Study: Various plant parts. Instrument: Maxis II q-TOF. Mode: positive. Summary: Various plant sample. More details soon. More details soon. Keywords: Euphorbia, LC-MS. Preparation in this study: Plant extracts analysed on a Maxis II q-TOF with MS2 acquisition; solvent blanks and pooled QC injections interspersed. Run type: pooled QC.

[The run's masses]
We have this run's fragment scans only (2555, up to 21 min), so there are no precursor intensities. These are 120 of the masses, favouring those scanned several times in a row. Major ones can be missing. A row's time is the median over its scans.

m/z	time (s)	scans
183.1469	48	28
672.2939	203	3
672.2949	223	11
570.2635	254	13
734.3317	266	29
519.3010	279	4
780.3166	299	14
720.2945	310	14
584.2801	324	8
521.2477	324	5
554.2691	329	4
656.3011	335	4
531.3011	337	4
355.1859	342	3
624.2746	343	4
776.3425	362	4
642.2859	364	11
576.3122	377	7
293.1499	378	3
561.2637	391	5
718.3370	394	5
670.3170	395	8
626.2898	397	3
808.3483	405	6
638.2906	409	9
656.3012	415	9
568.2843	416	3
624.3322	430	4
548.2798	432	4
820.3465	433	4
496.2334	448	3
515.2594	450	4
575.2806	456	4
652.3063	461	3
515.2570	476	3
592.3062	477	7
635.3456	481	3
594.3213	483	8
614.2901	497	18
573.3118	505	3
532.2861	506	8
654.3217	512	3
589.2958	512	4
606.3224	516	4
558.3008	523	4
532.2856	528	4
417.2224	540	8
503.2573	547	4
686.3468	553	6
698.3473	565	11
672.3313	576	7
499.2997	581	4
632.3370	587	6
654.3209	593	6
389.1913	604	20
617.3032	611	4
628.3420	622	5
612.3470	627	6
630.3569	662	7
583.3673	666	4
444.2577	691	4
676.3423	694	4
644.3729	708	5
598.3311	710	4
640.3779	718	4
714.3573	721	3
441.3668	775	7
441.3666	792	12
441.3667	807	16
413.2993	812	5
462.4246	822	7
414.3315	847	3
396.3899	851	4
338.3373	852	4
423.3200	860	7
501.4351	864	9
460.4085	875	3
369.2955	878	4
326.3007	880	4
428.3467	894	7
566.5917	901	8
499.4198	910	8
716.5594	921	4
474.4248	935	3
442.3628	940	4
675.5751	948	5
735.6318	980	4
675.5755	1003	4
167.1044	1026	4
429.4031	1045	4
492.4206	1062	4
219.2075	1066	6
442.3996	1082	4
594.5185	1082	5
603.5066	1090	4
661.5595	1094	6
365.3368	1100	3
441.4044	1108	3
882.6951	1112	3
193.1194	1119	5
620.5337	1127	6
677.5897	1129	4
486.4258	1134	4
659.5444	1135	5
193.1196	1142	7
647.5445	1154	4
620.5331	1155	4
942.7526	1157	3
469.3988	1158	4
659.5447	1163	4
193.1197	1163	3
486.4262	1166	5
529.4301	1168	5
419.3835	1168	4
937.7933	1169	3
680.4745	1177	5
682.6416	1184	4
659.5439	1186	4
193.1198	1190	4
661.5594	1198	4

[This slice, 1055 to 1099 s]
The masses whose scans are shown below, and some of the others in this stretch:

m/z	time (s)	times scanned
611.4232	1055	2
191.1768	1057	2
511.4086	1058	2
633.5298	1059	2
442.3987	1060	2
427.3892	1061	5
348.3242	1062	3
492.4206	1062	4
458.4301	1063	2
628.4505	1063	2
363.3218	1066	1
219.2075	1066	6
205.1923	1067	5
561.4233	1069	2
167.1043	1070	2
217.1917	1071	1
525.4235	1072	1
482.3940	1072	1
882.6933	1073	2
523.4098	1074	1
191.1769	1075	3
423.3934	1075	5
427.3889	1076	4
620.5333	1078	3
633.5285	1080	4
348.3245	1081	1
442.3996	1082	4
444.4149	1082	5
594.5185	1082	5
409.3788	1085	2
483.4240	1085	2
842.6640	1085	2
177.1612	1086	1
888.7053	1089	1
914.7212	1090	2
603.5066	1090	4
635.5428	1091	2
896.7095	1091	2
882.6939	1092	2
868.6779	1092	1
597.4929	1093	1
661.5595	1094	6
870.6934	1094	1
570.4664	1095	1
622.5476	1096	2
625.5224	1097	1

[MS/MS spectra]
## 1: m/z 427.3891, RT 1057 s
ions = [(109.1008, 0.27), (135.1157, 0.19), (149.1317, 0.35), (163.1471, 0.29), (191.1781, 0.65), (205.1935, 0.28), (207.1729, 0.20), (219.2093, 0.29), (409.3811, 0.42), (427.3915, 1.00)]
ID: C30H51O+; most likely C30H50O as [M+H]+. No structure assigned. This scan alone may not settle the call. (p = 0.83).
Peak assignments: 109.1008 C8H13+; 135.1157 C10H15+; 149.1317 C11H17+; 163.1471 C12H19+; 191.1781 C14H23+; 205.1935 C15H25+; 207.1729 C14H23O+; 219.2093 C16H27+; 409.3811 C30H49+ loss of H2O; 427.3915 precursor

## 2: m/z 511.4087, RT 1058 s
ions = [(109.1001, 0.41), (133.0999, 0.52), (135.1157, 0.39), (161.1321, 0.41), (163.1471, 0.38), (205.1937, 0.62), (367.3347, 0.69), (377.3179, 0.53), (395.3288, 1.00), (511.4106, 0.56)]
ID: Ion formula probably C34H55O3+. This scan alone may not settle the call. (p = 0.83).
Peak assignments: 109.1001 C8H13+; 133.0999 C10H13+; 135.1157 C10H15+; 161.1321 C12H17+; 163.1471 C12H19+; 205.1937 C15H25+; 367.3347 C27H43+; 377.3179 C28H41+; 395.3288 C28H43O+; 511.4106 precursor

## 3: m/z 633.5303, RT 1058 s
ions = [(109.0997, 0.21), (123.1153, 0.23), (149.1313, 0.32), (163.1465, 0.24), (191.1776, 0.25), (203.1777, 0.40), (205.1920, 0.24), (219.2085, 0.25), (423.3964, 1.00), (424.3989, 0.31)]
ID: Formula: undetermined. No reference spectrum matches.

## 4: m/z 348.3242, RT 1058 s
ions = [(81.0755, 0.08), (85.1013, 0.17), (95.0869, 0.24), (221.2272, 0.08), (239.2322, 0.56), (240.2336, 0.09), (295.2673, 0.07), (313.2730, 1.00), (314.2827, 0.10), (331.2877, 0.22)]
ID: Small ions: 95.0869 C7H11+, 85.1013 C6H13+. Formula: undetermined. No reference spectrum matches.

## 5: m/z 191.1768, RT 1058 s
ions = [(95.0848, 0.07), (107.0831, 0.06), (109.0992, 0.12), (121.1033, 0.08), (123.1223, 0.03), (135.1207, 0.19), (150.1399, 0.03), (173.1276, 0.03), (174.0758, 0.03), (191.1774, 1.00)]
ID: Formula: undetermined. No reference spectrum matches.

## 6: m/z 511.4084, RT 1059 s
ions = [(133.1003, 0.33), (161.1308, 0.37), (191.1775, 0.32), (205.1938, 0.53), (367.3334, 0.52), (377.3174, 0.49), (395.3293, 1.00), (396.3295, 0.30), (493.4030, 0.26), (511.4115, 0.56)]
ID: Ion formula probably C34H55O3+. This scan alone may not settle the call. (p = 0.85).
Peak assignments: 133.1003 C10H13+; 161.1308 C12H17+; 191.1775 C14H23+; 205.1938 C15H25+; 367.3334 C27H43+; 377.3174 C28H41+; 395.3293 C28H43O+; 493.4030 C34H53O2+ loss of H2O; 511.4115 precursor

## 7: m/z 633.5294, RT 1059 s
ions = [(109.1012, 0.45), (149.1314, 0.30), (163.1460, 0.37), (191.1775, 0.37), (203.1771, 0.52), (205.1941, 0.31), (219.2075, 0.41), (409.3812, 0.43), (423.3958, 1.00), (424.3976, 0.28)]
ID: Formula: undetermined. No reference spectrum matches.

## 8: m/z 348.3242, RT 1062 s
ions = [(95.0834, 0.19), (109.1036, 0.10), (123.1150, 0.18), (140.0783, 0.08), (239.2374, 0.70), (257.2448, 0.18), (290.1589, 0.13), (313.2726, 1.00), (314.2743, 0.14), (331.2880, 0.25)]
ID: Candidate ion formulas, none certain: C23H42NO+, score 0.31. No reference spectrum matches.

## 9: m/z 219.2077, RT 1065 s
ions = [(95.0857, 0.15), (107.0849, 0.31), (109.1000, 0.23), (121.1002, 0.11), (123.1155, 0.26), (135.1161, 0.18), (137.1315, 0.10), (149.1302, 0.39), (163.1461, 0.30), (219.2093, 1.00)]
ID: Ion formula C16H27+; adduct and structure open. (p = 1.00).
Peak assignments: 95.0857 C7H11+; 107.0849 C8H11+; 109.1000 C8H13+; 121.1002 C9H13+ loss of C7H14; 123.1155 C9H15+ loss of C7H12; 135.1161 C10H15+ loss of C6H12; 137.1315 C10H17+ loss of C6H10; 163.1461 C12H19+ loss of C4H8; 219.2093 precursor

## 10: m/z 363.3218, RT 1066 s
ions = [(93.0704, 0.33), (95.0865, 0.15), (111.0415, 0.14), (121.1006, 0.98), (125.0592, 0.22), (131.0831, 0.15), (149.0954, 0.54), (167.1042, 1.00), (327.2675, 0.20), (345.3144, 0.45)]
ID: Ion formula probably C24H43O2+. This scan alone may not settle the call. (p = 0.64).
Peak assignments: 93.0704 C7H9+; 95.0865 C7H11+; 121.1006 C9H13+; 125.0592 C7H9O2+; 149.0954 C10H13O+; 345.3144 C24H41O+ loss of H2O

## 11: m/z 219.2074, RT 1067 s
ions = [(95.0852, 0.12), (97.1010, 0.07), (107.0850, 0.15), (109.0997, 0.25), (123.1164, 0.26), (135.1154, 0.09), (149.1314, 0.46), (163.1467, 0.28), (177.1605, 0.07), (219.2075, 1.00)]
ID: Mass differences fit C3H6 to 177.1605. Small ions: 97.1010 C7H13+. Formula: undetermined. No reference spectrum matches.

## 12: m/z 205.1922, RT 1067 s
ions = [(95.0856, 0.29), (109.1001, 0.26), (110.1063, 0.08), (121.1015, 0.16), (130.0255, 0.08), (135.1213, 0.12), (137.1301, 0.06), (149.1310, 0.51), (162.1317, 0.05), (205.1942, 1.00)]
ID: Mass differences fit C4H8 to 149.1310, C5H8 to 137.1301. Formula: undetermined. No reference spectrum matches.

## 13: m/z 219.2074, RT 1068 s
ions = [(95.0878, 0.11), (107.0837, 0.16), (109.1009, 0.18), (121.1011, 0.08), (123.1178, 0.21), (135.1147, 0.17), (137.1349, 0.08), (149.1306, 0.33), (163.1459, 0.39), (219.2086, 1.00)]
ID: Mass differences fit C4H8 to 163.1459. Formula: undetermined. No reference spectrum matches.

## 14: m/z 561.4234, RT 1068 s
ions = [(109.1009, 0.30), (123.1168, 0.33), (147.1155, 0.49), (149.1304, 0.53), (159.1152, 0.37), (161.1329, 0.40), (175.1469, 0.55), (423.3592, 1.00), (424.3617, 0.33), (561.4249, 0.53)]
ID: Candidate ion formulas, none certain: C33H57N2O5+, score 0.42. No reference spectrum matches.

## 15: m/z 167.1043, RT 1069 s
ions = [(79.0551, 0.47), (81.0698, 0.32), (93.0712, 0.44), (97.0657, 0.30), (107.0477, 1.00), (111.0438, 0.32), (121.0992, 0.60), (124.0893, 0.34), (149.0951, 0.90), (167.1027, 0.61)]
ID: Mass differences fit CH2O2 to 121.0992. Candidate ion formulas, none certain: C8H16NaO2+, score 0.13. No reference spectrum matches.

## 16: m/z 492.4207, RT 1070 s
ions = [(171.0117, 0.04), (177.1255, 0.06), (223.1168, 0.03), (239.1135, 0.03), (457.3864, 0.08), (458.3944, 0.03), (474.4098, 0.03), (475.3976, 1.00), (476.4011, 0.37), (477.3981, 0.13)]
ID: Candidate ion formulas, none certain: C27H58NO6+, score 0.58. Under C27H58NO6+: assigned product ions: 475.3976 C27H55O6+, 457.3864 C27H53O5+, 177.1255 C12H17O+. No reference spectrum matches.

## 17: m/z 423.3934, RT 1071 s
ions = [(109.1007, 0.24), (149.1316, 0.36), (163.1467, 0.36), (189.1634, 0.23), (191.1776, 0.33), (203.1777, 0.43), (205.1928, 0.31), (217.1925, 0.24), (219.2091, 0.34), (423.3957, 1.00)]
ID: Ion formula probably C31H51+. (p = 0.81).
Peak assignments: 109.1007 C8H13+; 149.1316 C11H17+; 163.1467 C12H19+; 189.1634 C14H21+; 191.1776 C14H23+; 203.1777 C15H23+; 205.1928 C15H25+; 217.1925 C16H25+; 219.2091 C16H27+; 423.3957 precursor

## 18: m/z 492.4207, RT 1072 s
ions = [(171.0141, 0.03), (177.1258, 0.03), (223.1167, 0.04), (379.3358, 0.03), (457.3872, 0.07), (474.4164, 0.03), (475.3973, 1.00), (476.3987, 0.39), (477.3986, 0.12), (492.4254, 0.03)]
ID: Mass differences fit NH3 to 475.3973. Candidate ion formulas, none certain: C27H58NO6+, score 0.31. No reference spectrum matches.

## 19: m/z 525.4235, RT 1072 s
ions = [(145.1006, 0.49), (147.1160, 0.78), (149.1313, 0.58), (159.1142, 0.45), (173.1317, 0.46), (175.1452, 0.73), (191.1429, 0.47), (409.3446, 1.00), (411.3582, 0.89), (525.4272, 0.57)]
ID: Ion formula probably C35H57O3+. (p = 0.72).
Peak assignments: 145.1006 C11H13+; 147.1160 C11H15+; 149.1313 C11H17+; 173.1317 C13H17+; 191.1429 C13H19O+; 409.3446 C29H45O+; 411.3582 C29H47O+

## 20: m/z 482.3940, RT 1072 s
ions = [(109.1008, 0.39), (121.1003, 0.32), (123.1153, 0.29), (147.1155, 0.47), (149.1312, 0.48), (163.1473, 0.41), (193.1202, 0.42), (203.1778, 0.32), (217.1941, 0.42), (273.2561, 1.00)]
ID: C32H52NO2+; most likely C32H48O2 as [M+NH4]+. No structure assigned. (p = 0.82).
Peak assignments: 109.1008 C8H13+; 121.1003 C9H13+; 123.1153 C9H15+; 147.1155 C11H15+; 149.1312 C11H17+; 163.1473 C12H19+; 193.1202 C12H17O2+; 203.1778 C15H23+; 217.1941 C16H25+; 273.2561 C20H33+

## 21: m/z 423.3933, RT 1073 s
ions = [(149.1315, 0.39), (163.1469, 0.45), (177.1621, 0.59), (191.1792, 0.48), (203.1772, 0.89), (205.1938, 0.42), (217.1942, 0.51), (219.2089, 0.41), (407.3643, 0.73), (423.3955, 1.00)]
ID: Ion formula probably C31H51+. (p = 0.80).
Peak assignments: 149.1315 C11H17+; 163.1469 C12H19+; 177.1621 C13H21+; 191.1792 C14H23+; 203.1772 C15H23+; 205.1938 C15H25+; 217.1942 C16H25+; 219.2089 C16H27+; 407.3643 C30H47+ loss of CH4; 423.3955 precursor

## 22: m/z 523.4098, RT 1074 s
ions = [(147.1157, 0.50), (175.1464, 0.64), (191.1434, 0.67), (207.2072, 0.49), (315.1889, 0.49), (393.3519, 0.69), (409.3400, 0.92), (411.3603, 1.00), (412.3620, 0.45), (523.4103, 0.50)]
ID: C33H56NaO3+; most likely C33H56O3 as [M+Na]+. No structure assigned. This ion alone may not settle the call. (p = 0.74).
Peak assignments: 191.1434 C13H19O+; 315.1889 C18H28NaO3+; 409.3400 C27H46NaO+; 523.4103 precursor

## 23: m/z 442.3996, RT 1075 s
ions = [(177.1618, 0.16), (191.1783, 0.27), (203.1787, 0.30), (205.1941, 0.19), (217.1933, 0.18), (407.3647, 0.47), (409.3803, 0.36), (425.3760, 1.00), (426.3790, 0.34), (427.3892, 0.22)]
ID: C30H52NO+; most likely C30H48O as [M+NH4]+. No structure assigned. This scan alone may not settle the call. (p = 0.71).
Peak assignments: 177.1618 C13H21+; 191.1783 C14H23+; 203.1787 C15H23+; 205.1941 C15H25+; 217.1933 C16H25+; 407.3647 C30H47+ loss of H2O + NH3; 425.3760 C30H49O+ loss of NH3

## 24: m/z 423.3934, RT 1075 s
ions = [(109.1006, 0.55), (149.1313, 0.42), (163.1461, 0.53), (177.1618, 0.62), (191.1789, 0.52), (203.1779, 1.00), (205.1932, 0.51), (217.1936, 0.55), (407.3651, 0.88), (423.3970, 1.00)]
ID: Ion formula probably C31H51+. (p = 0.80).
Peak assignments: 109.1006 C8H13+; 149.1313 C11H17+; 163.1461 C12H19+; 177.1618 C13H21+; 191.1789 C14H23+; 203.1779 C15H23+; 205.1932 C15H25+; 217.1936 C16H25+; 407.3651 C30H47+ loss of CH4; 423.3970 precursor

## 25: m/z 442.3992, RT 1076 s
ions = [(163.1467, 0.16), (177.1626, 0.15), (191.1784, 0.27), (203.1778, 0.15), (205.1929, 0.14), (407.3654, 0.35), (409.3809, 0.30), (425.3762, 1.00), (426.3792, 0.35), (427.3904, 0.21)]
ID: C30H52NO+; most likely C30H48O as [M+NH4]+. No structure assigned. This scan alone may not settle the call. (p = 0.72).
Peak assignments: 163.1467 C12H19+; 177.1626 C13H21+; 191.1784 C14H23+; 203.1778 C15H23+; 205.1929 C15H25+; 407.3654 C30H47+ loss of H2O + NH3; 425.3762 C30H49O+ loss of NH3

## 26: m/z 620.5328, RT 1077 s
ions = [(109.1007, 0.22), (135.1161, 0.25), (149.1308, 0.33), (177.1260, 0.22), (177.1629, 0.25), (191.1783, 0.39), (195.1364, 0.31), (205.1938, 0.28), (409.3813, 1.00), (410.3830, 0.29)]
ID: Candidate ion formulas, none certain: C42H70NO2+, score 0.09. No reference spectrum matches.

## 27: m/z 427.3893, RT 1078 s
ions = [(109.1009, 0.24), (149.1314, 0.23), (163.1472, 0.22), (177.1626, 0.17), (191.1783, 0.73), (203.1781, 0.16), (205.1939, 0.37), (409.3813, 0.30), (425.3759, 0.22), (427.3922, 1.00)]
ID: Ion formula C30H51O+; adduct and structure open. This scan alone may not settle the call. (p = 0.97).
Peak assignments: 109.1009 C8H13+; 149.1314 C11H17+; 163.1472 C12H19+; 177.1626 C13H21+; 191.1783 C14H23+; 203.1781 C15H23+; 205.1939 C15H25+; 409.3813 C30H49+ loss of H2O; 427.3922 precursor

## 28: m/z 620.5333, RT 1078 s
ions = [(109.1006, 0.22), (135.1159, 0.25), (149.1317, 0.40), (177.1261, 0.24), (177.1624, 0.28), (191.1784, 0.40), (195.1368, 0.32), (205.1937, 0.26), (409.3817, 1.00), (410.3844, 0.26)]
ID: Ion formula probably C39H71O5+. The selected precursor is its M+1 isotope peak. (p = 0.58)

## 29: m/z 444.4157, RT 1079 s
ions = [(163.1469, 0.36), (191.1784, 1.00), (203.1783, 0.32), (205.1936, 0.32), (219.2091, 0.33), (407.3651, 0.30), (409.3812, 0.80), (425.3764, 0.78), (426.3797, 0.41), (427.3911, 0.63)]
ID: C30H54NO+; most likely C30H50O as [M+NH4]+. No structure assigned. (p = 0.73).
Chance of each structure for C30H50O [M+NH4]+: 22% beta-amyrin, CC1(C)CCC2(C)CCC3(C)C(=CCC4C5(C)CCC(O)C(C)(C)C5CCC43C)C2C1; 4% CC(C)C1=C2CCC3(C)C(CCC4C5(C)CCC(O)C(C)(C)C5CCC43C)C2(C)CC1; 74% none of these
Peak assignments: 163.1469 C12H19+; 191.1784 C14H23+; 203.1783 C15H23+; 205.1936 C15H25+; 219.2091 C16H27+; 409.3812 C30H49+ loss of H2O + NH3; 427.3911 C30H51O+ loss of NH3

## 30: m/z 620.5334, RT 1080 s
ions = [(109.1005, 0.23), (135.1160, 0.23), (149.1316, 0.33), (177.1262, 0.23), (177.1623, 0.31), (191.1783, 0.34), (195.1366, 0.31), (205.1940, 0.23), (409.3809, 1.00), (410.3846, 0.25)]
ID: Ion formula probably C39H71O5+. The selected precursor is its M+1 isotope peak. (p = 0.55)

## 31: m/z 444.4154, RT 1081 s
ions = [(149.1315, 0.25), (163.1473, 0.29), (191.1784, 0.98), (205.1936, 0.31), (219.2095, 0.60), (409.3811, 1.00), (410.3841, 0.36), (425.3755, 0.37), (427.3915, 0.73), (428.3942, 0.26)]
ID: C30H54NO+; most likely C30H50O as [M+NH4]+. No structure assigned. (p = 0.75).
Chance of each structure for C30H50O [M+NH4]+: 22% beta-amyrin, CC1(C)CCC2(C)CCC3(C)C(=CCC4C5(C)CCC(O)C(C)(C)C5CCC43C)C2C1; 4% CC(C)C1=C2CCC3(C)C(CCC4C5(C)CCC(O)C(C)(C)C5CCC43C)C2(C)CC1; 74% none of these
Peak assignments: 149.1315 C11H17+; 163.1473 C12H19+; 191.1784 C14H23+; 205.1936 C15H25+; 219.2095 C16H27+; 409.3811 C30H49+ loss of H2O + NH3; 427.3915 C30H51O+ loss of NH3

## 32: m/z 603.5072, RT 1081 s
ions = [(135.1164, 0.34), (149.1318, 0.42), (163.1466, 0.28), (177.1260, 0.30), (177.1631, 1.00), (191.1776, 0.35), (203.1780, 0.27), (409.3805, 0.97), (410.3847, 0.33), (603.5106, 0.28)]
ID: Ion formula probably C37H67N2O4+. This ion alone may not settle the call. (p = 0.81).
Peak assignments: 135.1164 C10H15+; 149.1318 C11H17+; 163.1466 C12H19+; 177.1260 C12H17O+; 177.1631 C13H21+; 191.1776 C14H23+; 203.1780 C15H23+; 603.5106 precursor

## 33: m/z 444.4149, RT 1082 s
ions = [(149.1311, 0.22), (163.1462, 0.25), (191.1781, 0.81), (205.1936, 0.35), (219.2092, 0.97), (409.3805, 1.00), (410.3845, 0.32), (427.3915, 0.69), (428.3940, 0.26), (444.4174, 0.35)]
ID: C30H54NO+; most likely C30H50O as [M+NH4]+. No structure assigned. (p = 0.75).
Chance of each structure for C30H50O [M+NH4]+: 22% beta-amyrin, CC1(C)CCC2(C)CCC3(C)C(=CCC4C5(C)CCC(O)C(C)(C)C5CCC43C)C2C1; 4% CC(C)C1=C2CCC3(C)C(CCC4C5(C)CCC(O)C(C)(C)C5CCC43C)C2(C)CC1; 74% none of these
Peak assignments: 149.1311 C11H17+; 163.1462 C12H19+; 191.1781 C14H23+; 205.1936 C15H25+; 219.2092 C16H27+; 409.3805 C30H49+ loss of H2O + NH3; 427.3915 C30H51O+ loss of NH3; 444.4174 precursor

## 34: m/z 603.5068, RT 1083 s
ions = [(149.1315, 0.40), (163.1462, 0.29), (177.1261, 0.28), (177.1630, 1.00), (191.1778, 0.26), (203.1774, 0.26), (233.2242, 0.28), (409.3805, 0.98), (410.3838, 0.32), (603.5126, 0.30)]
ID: Ion formula probably C37H67N2O4+. This ion alone may not settle the call. (p = 0.88).
Peak assignments: 149.1315 C11H17+; 163.1462 C12H19+; 177.1261 C12H17O+; 177.1630 C13H21+; 191.1778 C14H23+; 603.5126 precursor

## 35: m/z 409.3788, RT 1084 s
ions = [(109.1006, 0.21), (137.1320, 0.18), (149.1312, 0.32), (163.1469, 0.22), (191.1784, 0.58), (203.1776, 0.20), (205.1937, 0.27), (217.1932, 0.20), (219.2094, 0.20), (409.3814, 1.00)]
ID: Ion formula C30H49+; adduct and structure open. This scan alone may not settle the call. (p = 0.94).
Peak assignments: 109.1006 C8H13+; 137.1320 C10H17+; 149.1312 C11H17+; 163.1469 C12H19+; 191.1784 C14H23+; 203.1776 C15H23+; 205.1937 C15H25+; 217.1932 C16H25+; 219.2094 C16H27+; 409.3814 precursor

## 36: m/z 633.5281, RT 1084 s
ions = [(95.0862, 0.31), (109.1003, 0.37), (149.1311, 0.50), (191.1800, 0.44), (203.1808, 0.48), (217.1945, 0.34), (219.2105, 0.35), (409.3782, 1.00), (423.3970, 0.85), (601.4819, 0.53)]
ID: Small ions: 95.0862 C7H11+. Formula: undetermined. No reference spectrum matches.

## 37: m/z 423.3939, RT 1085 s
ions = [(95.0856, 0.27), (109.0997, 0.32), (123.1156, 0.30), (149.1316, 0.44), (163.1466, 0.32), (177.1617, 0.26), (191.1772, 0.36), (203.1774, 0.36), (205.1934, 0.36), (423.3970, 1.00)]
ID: Ion formula probably C31H51+. This scan alone may not settle the call. (p = 0.78).
Peak assignments: 95.0856 C7H11+; 109.0997 C8H13+; 123.1156 C9H15+; 149.1316 C11H17+; 163.1466 C12H19+; 177.1617 C13H21+; 191.1772 C14H23+; 203.1774 C15H23+; 205.1934 C15H25+; 423.3970 precursor

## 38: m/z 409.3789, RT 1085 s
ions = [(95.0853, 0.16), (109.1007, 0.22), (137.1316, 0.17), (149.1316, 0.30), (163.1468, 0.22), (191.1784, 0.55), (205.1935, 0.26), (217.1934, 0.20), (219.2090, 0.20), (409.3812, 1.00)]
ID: Ion formula C30H49+; adduct and structure open. This scan alone may not settle the call. (p = 0.95).
Peak assignments: 95.0853 C7H11+; 109.1007 C8H13+; 137.1316 C10H17+; 149.1316 C11H17+; 163.1468 C12H19+; 191.1784 C14H23+; 205.1935 C15H25+; 217.1934 C16H25+; 219.2090 C16H27+; 409.3812 precursor

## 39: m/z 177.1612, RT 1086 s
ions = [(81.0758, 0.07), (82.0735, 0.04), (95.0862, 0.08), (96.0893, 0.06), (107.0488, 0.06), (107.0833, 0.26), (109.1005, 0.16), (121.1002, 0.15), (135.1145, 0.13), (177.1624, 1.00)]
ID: Mass differences fit C3H6 to 135.1145. Formula: undetermined. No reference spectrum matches.

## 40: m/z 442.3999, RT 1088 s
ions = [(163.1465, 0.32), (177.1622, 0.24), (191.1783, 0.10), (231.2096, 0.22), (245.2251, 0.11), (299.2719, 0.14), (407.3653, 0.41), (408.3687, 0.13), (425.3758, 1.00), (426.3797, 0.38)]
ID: C30H52NO+; most likely C30H48O as [M+NH4]+. No structure assigned. This scan alone may not settle the call. (p = 0.82).
Peak assignments: 163.1465 C12H19+; 177.1622 C13H21+; 191.1783 C14H23+; 231.2096 C17H27+; 245.2251 C18H29+; 299.2719 C22H35+; 407.3653 C30H47+ loss of H2O + NH3; 425.3758 C30H49O+ loss of NH3

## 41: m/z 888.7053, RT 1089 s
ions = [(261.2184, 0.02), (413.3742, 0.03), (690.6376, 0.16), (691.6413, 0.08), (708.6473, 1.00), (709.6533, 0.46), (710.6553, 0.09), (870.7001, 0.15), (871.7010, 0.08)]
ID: Likely the lipid HexCer 44:1;O5 (C50H97NO11, [M+H]+). (p = 0.81).
Peak assignments: 690.6376 C44H84NO4+; 708.6473 C44H86NO5+; 870.7001 C50H96NO10+ loss of H2O

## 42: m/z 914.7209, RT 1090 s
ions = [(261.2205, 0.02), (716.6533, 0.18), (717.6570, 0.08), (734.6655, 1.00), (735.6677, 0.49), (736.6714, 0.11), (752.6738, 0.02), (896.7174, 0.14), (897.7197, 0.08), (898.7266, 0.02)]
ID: Ion formula probably C57H97NNaO6+. This ion alone may not settle the call. (p = 0.90).
Peak assignments: 896.7174 C57H95NNaO5+ loss of H2O

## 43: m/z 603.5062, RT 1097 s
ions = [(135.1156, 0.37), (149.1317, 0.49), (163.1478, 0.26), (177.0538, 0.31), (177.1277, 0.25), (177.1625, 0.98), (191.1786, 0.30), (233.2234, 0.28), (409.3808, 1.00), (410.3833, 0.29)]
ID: Formula: undetermined. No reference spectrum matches.

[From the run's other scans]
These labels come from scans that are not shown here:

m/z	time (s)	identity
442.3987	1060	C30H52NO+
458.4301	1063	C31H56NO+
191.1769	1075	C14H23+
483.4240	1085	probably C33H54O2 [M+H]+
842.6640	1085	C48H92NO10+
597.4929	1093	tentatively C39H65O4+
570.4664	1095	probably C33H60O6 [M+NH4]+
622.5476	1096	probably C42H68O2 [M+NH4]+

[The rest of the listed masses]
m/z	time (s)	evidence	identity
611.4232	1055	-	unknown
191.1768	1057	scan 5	unknown
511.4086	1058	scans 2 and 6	tentatively C34H55O3+
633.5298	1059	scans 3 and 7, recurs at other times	unknown (perhaps background, or a peak's tail)
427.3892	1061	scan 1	probably C30H50O [M+H]+
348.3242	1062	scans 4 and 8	unknown
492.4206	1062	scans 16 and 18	unknown
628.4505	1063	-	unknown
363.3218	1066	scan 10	tentatively C24H43O2+
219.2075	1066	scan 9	C16H27+
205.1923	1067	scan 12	unknown
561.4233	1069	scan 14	unknown
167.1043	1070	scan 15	unknown
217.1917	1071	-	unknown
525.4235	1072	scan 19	tentatively C35H57O3+
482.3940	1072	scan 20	probably C32H48O2 [M+NH4]+
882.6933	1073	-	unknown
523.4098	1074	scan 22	probably C33H56O3 [M+Na]+
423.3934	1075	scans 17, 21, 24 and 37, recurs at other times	tentatively C31H51+ (perhaps background, or a peak's tail)
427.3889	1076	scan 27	probably C30H51O+
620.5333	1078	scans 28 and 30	perhaps an isotope peak of C39H71O5+
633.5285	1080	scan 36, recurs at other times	unknown (perhaps background, or a peak's tail)
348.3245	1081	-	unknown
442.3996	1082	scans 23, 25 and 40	probably C30H48O [M+NH4]+
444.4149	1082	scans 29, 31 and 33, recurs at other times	probably C30H50O [M+NH4]+ (perhaps background, or a peak's tail)
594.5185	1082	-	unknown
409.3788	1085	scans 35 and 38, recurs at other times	probably C30H49+ (perhaps background, or a peak's tail)
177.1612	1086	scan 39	unknown
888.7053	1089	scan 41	likely HexCer 44:1;O5, C50H97NO11 [M+H]+
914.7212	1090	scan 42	tentatively C57H97NNaO6+
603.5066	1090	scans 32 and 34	tentatively C37H67N2O4+
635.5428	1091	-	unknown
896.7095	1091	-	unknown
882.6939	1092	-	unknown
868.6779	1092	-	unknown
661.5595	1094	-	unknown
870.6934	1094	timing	probably [M+H-H2O]+ of the molecule that gives 888.7053 (likely HexCer 44:1;O5)
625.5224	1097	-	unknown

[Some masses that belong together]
- At 1089 s, 2 masses probably come from one molecule, likely HexCer 44:1;O5 (C50H97NO11): 888.7053 [M+H]+ and 870.6934 [M+H-H2O]+.